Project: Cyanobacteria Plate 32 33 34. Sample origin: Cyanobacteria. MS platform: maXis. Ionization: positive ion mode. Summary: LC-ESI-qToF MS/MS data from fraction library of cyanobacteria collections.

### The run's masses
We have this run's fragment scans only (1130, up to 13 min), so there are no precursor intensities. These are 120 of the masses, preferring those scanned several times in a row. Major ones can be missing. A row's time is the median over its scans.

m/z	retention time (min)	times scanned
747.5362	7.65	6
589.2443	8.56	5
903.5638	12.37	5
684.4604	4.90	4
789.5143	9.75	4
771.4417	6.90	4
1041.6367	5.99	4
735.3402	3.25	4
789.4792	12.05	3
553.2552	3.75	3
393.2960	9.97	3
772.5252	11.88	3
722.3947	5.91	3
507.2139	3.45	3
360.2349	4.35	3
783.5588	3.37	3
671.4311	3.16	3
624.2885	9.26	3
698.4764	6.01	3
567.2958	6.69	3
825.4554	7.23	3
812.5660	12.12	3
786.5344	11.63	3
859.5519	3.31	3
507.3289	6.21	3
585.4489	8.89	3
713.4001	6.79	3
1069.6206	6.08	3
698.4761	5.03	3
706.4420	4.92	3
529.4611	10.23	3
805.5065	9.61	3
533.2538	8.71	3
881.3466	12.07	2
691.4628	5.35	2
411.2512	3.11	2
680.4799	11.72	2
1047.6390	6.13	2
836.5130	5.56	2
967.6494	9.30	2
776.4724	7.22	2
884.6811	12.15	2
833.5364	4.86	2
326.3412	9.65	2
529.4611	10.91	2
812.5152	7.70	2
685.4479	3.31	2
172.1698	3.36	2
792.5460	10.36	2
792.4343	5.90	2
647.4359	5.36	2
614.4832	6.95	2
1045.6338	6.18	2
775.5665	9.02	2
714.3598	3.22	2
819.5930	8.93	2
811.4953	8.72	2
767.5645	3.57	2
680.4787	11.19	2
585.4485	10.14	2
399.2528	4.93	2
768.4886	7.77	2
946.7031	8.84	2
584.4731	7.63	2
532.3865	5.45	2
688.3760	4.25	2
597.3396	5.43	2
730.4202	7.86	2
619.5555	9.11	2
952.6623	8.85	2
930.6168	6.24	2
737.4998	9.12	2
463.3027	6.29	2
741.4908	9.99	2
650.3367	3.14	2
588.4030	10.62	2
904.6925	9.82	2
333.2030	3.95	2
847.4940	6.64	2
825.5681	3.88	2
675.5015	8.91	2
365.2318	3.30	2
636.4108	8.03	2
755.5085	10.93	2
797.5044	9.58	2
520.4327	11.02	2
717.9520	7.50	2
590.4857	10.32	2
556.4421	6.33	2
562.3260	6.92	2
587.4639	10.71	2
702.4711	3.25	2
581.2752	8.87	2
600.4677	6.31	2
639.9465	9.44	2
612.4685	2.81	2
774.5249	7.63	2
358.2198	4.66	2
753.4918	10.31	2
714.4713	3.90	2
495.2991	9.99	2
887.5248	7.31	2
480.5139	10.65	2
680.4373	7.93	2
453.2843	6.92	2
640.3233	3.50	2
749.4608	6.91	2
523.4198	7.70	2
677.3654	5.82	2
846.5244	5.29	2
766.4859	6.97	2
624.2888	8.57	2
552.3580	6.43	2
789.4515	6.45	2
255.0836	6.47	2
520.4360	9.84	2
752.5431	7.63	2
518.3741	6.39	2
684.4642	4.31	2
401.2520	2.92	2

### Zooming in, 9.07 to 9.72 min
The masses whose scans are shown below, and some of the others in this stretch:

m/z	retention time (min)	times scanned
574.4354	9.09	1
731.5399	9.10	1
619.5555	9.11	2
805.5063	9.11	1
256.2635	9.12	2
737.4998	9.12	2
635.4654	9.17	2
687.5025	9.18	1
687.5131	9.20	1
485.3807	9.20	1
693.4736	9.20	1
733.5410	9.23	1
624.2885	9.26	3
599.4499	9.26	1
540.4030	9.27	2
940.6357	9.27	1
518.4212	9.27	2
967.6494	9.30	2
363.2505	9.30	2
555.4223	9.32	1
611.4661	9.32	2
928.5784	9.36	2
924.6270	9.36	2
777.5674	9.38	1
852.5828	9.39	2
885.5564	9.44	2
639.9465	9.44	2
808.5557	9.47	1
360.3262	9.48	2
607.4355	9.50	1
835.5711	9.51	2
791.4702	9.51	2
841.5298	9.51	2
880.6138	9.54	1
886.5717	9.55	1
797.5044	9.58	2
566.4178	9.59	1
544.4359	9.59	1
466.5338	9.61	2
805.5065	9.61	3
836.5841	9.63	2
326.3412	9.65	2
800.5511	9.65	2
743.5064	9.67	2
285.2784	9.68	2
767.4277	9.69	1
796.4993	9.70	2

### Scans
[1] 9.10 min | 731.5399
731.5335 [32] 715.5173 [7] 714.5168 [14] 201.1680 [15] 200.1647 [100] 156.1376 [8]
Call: Best formula C38H72N6O6 as [M+Na]+; not identified further.
Peak assignments:
  156.1376 = C9H18NO+
  200.1647 = C11H22NO2+
  714.5168 = C38H69N5NaO6+ (loss of NH3)
  731.5335 = C38H72N6NaO6+ precursor

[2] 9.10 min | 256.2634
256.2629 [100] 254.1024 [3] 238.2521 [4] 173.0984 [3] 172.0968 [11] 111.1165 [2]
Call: Best ion formula, uncertain: C16H34NO+.

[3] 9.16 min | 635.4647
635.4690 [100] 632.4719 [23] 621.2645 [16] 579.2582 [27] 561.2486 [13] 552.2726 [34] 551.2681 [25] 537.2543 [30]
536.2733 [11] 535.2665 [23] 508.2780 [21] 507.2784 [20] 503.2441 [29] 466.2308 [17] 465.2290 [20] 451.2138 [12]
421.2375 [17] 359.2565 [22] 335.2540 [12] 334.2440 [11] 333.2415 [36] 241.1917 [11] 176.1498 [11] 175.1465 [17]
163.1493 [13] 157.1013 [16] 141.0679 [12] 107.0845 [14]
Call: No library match. No formula scored well. Fragments with one fitting formula: 157.1013 C12H13+.

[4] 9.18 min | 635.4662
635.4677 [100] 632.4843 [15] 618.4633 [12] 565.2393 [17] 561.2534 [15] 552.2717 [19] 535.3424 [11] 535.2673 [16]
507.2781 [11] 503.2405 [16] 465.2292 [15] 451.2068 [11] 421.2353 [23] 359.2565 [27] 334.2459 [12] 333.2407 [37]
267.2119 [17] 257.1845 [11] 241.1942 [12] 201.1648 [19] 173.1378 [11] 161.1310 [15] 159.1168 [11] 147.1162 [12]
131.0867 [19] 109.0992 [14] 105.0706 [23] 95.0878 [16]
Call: Best ion formula, uncertain: C41H63O5+.

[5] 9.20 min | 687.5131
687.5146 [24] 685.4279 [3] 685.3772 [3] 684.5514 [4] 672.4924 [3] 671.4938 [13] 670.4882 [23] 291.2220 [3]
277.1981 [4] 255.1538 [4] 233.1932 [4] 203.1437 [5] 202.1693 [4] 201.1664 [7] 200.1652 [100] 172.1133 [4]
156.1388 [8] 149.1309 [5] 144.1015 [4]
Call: Level 4: C39H72N2NaO4S+.
Peak assignments:
  144.1015 = C7H14NO2+
  156.1388 = C9H18NO+
  200.1652 = C11H22NO2+
  203.1437 = C14H19O+
  233.1932 = C13H29OS+
  670.4882 = C39H69NNaO4S+ (loss of NH3)
  671.4938 = C39H70NNaO4S+•
  687.5146 = C39H72N2NaO4S+ precursor

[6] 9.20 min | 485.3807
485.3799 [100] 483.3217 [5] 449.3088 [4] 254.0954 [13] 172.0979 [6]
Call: Ion formula C26H54NaO6+; adduct and structure open. Another ion of the same compound would help confirm this.

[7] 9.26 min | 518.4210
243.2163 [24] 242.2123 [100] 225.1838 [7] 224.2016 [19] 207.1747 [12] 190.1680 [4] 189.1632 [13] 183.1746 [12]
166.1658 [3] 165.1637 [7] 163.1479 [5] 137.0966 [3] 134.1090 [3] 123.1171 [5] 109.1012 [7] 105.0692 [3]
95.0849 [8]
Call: Best ion formula, uncertain: C32H56NO4+. Confidence 0.65.
Peak assignments:
  95.0849 = C7H11+
  109.1012 = C8H13+
  123.1171 = C9H15+
  163.1479 = C12H19+
  165.1637 = C12H21+
  183.1746 = C12H23O+
  189.1632 = C14H21+
  207.1747 = C14H23O+
  224.2016 = C14H26NO+
  225.1838 = C14H25O2+
  242.2123 = C14H28NO2+

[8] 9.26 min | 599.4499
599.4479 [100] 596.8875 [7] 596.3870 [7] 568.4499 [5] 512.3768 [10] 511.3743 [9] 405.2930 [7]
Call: Best ion formula, uncertain: C32H64NaO8+. Another ion of the same compound would help confirm this.

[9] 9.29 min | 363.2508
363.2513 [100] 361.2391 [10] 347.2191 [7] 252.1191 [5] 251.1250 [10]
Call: C20H36NaO4+; most likely C20H36O4 as [M+Na]+. No structure assigned. Confidence 0.77.
Peak assignments:
  251.1250 = C12H20NaO4+
  347.2191 = C19H32NaO4+ (loss of CH4)
  363.2513 = C20H36NaO4+ precursor
Structure candidates for C20H36O4 [M+Na]+, most likely first:
  Bis(2-ethylhexyl), CCCCC(CC)COC(=O)C=CC(=O)OCC(CC)CCCC 0.41
  2-Butenedioic acid (2Z)-, dioctyl ester, CCCCCCCCOC(=O)C=CC(=O)OCCCCCCCC 0.04
  bis(3-methylheptyl) but-2-enedioate, CCCCC(C)CCOC(=O)C=CC(=O)OCCC(C)CCCC 0.03
  something else 0.52

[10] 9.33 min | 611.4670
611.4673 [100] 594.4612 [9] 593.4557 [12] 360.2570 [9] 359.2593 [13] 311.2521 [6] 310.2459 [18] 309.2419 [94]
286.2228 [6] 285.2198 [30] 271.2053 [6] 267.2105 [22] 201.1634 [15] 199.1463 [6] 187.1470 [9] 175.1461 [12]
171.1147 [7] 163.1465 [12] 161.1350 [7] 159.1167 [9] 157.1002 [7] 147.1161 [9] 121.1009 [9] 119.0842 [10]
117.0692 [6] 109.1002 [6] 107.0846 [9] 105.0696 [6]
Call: Best ion formula, uncertain: C39H63O5+.
Peak assignments:
  105.0696 = C8H9+
  107.0846 = C8H11+
  109.1002 = C8H13+
  117.0692 = C9H9+
  121.1009 = C9H13+
  147.1161 = C11H15+
  157.1002 = C12H13+
  159.1167 = C12H15+
  187.1470 = C14H19+
  201.1634 = C15H21+
  267.2105 = C20H27+
  271.2053 = C19H27O+
  285.2198 = C20H29O+
  309.2419 = C19H33O3+
  359.2593 = C23H35O3+
  593.4557 = C39H61O4+ (loss of H2O)
  611.4673 = C39H63O5+ precursor

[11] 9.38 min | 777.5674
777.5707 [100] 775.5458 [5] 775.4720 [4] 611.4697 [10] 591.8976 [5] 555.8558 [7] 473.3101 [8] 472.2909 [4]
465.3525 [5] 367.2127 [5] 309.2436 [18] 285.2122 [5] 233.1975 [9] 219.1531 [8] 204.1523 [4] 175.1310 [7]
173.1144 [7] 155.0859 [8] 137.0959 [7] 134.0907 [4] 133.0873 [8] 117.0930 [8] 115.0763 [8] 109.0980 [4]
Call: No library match. No formula scored well. Fragments with one fitting formula: 155.0859 C12H11+, 115.0763 C6H11O2+.

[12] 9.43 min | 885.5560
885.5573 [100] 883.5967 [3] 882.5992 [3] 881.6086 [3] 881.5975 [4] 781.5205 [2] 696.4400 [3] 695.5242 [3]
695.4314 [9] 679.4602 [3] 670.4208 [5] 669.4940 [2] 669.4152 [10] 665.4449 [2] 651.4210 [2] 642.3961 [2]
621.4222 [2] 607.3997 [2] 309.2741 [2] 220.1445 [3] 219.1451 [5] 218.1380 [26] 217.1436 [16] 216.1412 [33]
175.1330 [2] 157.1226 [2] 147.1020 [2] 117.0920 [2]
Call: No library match. No formula scored well. Fragments with one fitting formula: 157.1226 C9H17O2+, 147.1020 C7H15O3+, 117.0920 C6H13O2+.

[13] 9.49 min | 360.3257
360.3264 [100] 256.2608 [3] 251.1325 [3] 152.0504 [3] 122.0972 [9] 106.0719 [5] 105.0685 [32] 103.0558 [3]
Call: Ion formula C24H42NO+; adduct and structure open. This scan alone may not settle the call.

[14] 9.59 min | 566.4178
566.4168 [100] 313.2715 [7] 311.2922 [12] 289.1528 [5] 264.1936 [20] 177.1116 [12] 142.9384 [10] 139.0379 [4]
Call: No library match. Candidate ion formulas, none certain: C29H61NO7P+, score 0.44; C31H56N3O6+, score 0.13.

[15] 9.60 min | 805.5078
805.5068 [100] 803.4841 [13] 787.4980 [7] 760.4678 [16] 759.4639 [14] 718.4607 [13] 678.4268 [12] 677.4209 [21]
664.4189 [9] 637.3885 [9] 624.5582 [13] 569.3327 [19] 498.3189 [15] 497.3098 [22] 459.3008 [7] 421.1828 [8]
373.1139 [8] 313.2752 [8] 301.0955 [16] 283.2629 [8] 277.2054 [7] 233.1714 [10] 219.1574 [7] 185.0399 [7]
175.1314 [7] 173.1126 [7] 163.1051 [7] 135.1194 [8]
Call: C43H74NaO12+; most likely C43H74O12 as [M+Na]+. No structure assigned. This scan alone may not settle the call. Confidence 0.73.
Peak assignments:
  283.2629 = C18H35O2+
  313.2752 = C19H37O3+
  373.1139 = C16H21O10+
  637.3885 = C33H58NaO10+
  678.4268 = C36H63NaO10+•
  759.4639 = C41H68NaO11+ (loss of C2H6O)
  760.4678 = C41H69NaO11+•
  787.4980 = C43H72NaO11+ (loss of H2O)
  805.5068 = C43H74NaO12+ precursor

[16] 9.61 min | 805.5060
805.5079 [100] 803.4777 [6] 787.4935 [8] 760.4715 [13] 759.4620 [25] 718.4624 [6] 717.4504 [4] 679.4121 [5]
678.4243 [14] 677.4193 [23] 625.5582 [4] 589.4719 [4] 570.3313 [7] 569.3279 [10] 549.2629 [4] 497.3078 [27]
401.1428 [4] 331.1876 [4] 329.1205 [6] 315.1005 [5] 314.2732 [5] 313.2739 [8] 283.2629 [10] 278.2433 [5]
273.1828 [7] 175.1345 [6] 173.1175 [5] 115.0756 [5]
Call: C43H74NaO12+; most likely C43H74O12 as [M+Na]+. No structure assigned. This scan alone may not settle the call. Confidence 0.73.
Peak assignments:
  115.0756 = C6H11O2+
  173.1175 = C9H17O3+
  273.1828 = C16H26NaO2+
  283.2629 = C18H35O2+
  313.2739 = C19H37O3+
  329.1205 = C13H22NaO8+
  331.1876 = C18H28NaO4+
  549.2629 = C27H42NaO10+
  677.4193 = C36H62NaO10+
  717.4504 = C39H66NaO10+ (loss of C4H8O2)
  759.4620 = C41H68NaO11+ (loss of C2H6O)
  760.4715 = C41H69NaO11+•
  787.4935 = C43H72NaO11+ (loss of H2O)
  805.5079 = C43H74NaO12+ precursor

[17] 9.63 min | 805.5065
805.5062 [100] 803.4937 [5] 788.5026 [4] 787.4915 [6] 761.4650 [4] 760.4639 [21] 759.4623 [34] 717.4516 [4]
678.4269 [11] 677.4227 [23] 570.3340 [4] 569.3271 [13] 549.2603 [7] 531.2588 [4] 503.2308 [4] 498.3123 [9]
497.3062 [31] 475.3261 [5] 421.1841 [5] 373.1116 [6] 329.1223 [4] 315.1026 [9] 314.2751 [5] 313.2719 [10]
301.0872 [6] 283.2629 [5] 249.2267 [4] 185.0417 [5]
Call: C43H74NaO12+; most likely C43H74O12 as [M+Na]+. No structure assigned. Confidence 0.76.
Peak assignments:
  185.0417 = C6H10NaO5+
  283.2629 = C18H35O2+
  313.2719 = C19H37O3+
  315.1026 = C21H15O3+
  497.3062 = C25H46NaO8+
  531.2588 = C27H40NaO9+
  569.3271 = C28H50NaO10+
  717.4516 = C39H66NaO10+ (loss of C4H8O2)
  759.4623 = C41H68NaO11+ (loss of C2H6O)
  787.4915 = C43H72NaO11+ (loss of H2O)
  788.5026 = C43H73NaO11+•
  805.5062 = C43H74NaO12+ precursor

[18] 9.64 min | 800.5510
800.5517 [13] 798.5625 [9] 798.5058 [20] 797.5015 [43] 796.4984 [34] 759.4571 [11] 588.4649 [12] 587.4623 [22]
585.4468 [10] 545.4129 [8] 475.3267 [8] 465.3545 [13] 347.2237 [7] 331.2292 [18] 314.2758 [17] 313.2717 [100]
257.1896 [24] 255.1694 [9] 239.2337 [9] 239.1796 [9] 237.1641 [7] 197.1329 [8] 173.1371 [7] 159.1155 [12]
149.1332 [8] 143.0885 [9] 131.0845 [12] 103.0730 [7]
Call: Appears at about the same time as scan 15, and the two masses fit one molecule, C43H74O12, as [M+Na]+ there and [M+NH4]+ here. The ion is then C43H78NO12+.
Peak assignments:
  131.0845 = C10H11+
  149.1332 = C11H17+
  197.1329 = C15H17+
  237.1641 = C18H21+
  239.1796 = C18H23+
  257.1896 = C18H25O+
  313.2717 = C19H37O3+
  331.2292 = C24H29N+•
  465.3545 = C28H49O5+
  475.3267 = C25H47O8+
  588.4649 = C36H62NO5+
  800.5517 = C43H78NO12+ precursor

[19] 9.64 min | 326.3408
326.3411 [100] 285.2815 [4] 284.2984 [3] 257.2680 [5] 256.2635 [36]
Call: C21H44NO+; most likely C21H43NO as [M+H]+. No structure assigned. Confidence 0.98.
Peak assignments:
  256.2635 = C16H34NO+ (loss of C5H10)
  326.3411 = C21H44NO+ precursor
Structure candidates for C21H43NO [M+H]+, most likely first:
  amylamine-C16:0, CCCCCCCCCCCCCCCC(=O)NCCCCC 0.16
  N-(3-methylbutyl)hexadecanamide, CCCCCCCCCCCCCCCC(=O)NCCC(C)C 0.10
  CCCCCCCCCCCCCCCC(=O)NCC(C)CC (in silico) 0.06
  something else 0.68

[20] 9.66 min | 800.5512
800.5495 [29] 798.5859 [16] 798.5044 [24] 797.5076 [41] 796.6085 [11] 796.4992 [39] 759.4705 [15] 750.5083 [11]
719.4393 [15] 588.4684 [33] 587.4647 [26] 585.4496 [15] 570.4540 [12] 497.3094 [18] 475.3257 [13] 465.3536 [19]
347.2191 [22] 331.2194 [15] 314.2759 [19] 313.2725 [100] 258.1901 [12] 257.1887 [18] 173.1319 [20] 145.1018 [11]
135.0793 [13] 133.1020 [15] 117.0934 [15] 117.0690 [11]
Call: Elutes with scan 15, and the two masses fit one molecule, C43H74O12, as [M+Na]+ there and [M+NH4]+ here. The ion is then C43H78NO12+.

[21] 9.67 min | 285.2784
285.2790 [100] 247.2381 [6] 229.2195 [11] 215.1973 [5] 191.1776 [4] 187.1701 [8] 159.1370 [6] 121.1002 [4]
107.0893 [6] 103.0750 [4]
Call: C18H37O2+; most likely C18H36O2 as [M+H]+. No structure assigned.

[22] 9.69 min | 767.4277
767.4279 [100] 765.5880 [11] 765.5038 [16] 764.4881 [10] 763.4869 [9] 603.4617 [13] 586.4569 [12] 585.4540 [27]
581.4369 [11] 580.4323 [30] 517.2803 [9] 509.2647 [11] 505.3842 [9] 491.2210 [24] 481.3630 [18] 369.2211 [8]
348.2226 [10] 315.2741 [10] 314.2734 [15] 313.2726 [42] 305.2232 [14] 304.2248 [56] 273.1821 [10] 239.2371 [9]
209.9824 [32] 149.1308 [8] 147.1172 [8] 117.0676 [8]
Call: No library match. No formula scored well. Fragments with one fitting formula: 147.1172 C11H15+.

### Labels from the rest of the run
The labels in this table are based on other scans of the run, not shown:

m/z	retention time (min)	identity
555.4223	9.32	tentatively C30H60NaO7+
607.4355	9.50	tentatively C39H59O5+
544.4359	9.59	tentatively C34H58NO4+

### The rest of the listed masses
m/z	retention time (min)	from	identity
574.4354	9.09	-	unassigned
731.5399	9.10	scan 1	probably C38H72N6O6 [M+Na]+
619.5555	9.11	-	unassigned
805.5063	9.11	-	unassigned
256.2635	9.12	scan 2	tentatively C16H34NO+
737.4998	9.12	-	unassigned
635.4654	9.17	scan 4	tentatively C41H63O5+
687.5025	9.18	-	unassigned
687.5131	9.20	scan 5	C39H72N2NaO4S+
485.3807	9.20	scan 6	probably C26H54NaO6+
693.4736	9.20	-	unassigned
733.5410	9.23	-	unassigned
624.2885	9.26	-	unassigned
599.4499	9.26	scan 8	tentatively C32H64NaO8+
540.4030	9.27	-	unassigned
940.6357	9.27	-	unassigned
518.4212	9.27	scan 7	tentatively C32H56NO4+
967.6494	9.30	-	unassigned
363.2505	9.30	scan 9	probably C20H36O4 [M+Na]+
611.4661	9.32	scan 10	tentatively C39H63O5+
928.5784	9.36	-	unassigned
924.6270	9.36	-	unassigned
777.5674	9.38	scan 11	unassigned
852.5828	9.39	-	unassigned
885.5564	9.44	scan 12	unassigned
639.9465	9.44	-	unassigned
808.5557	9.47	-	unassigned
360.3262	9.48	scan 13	probably C24H42NO+
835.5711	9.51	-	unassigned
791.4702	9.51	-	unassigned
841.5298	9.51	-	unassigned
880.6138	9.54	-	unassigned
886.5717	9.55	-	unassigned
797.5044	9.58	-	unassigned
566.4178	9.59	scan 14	unassigned
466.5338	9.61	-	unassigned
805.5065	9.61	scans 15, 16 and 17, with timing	probably [M+Na]+ of the molecule that gives 800.5511 (C43H74O12)
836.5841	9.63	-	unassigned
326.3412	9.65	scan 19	probably C21H43NO [M+H]+
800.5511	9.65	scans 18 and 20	probably C43H74O12 [M+NH4]+
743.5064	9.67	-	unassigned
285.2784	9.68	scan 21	probably C18H36O2 [M+H]+
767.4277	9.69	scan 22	unassigned
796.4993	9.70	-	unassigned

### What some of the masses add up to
- At 9.65 min, 2 masses probably come from one molecule, C43H74O12: 800.5511 [M+NH4]+ and 805.5065 [M+Na]+.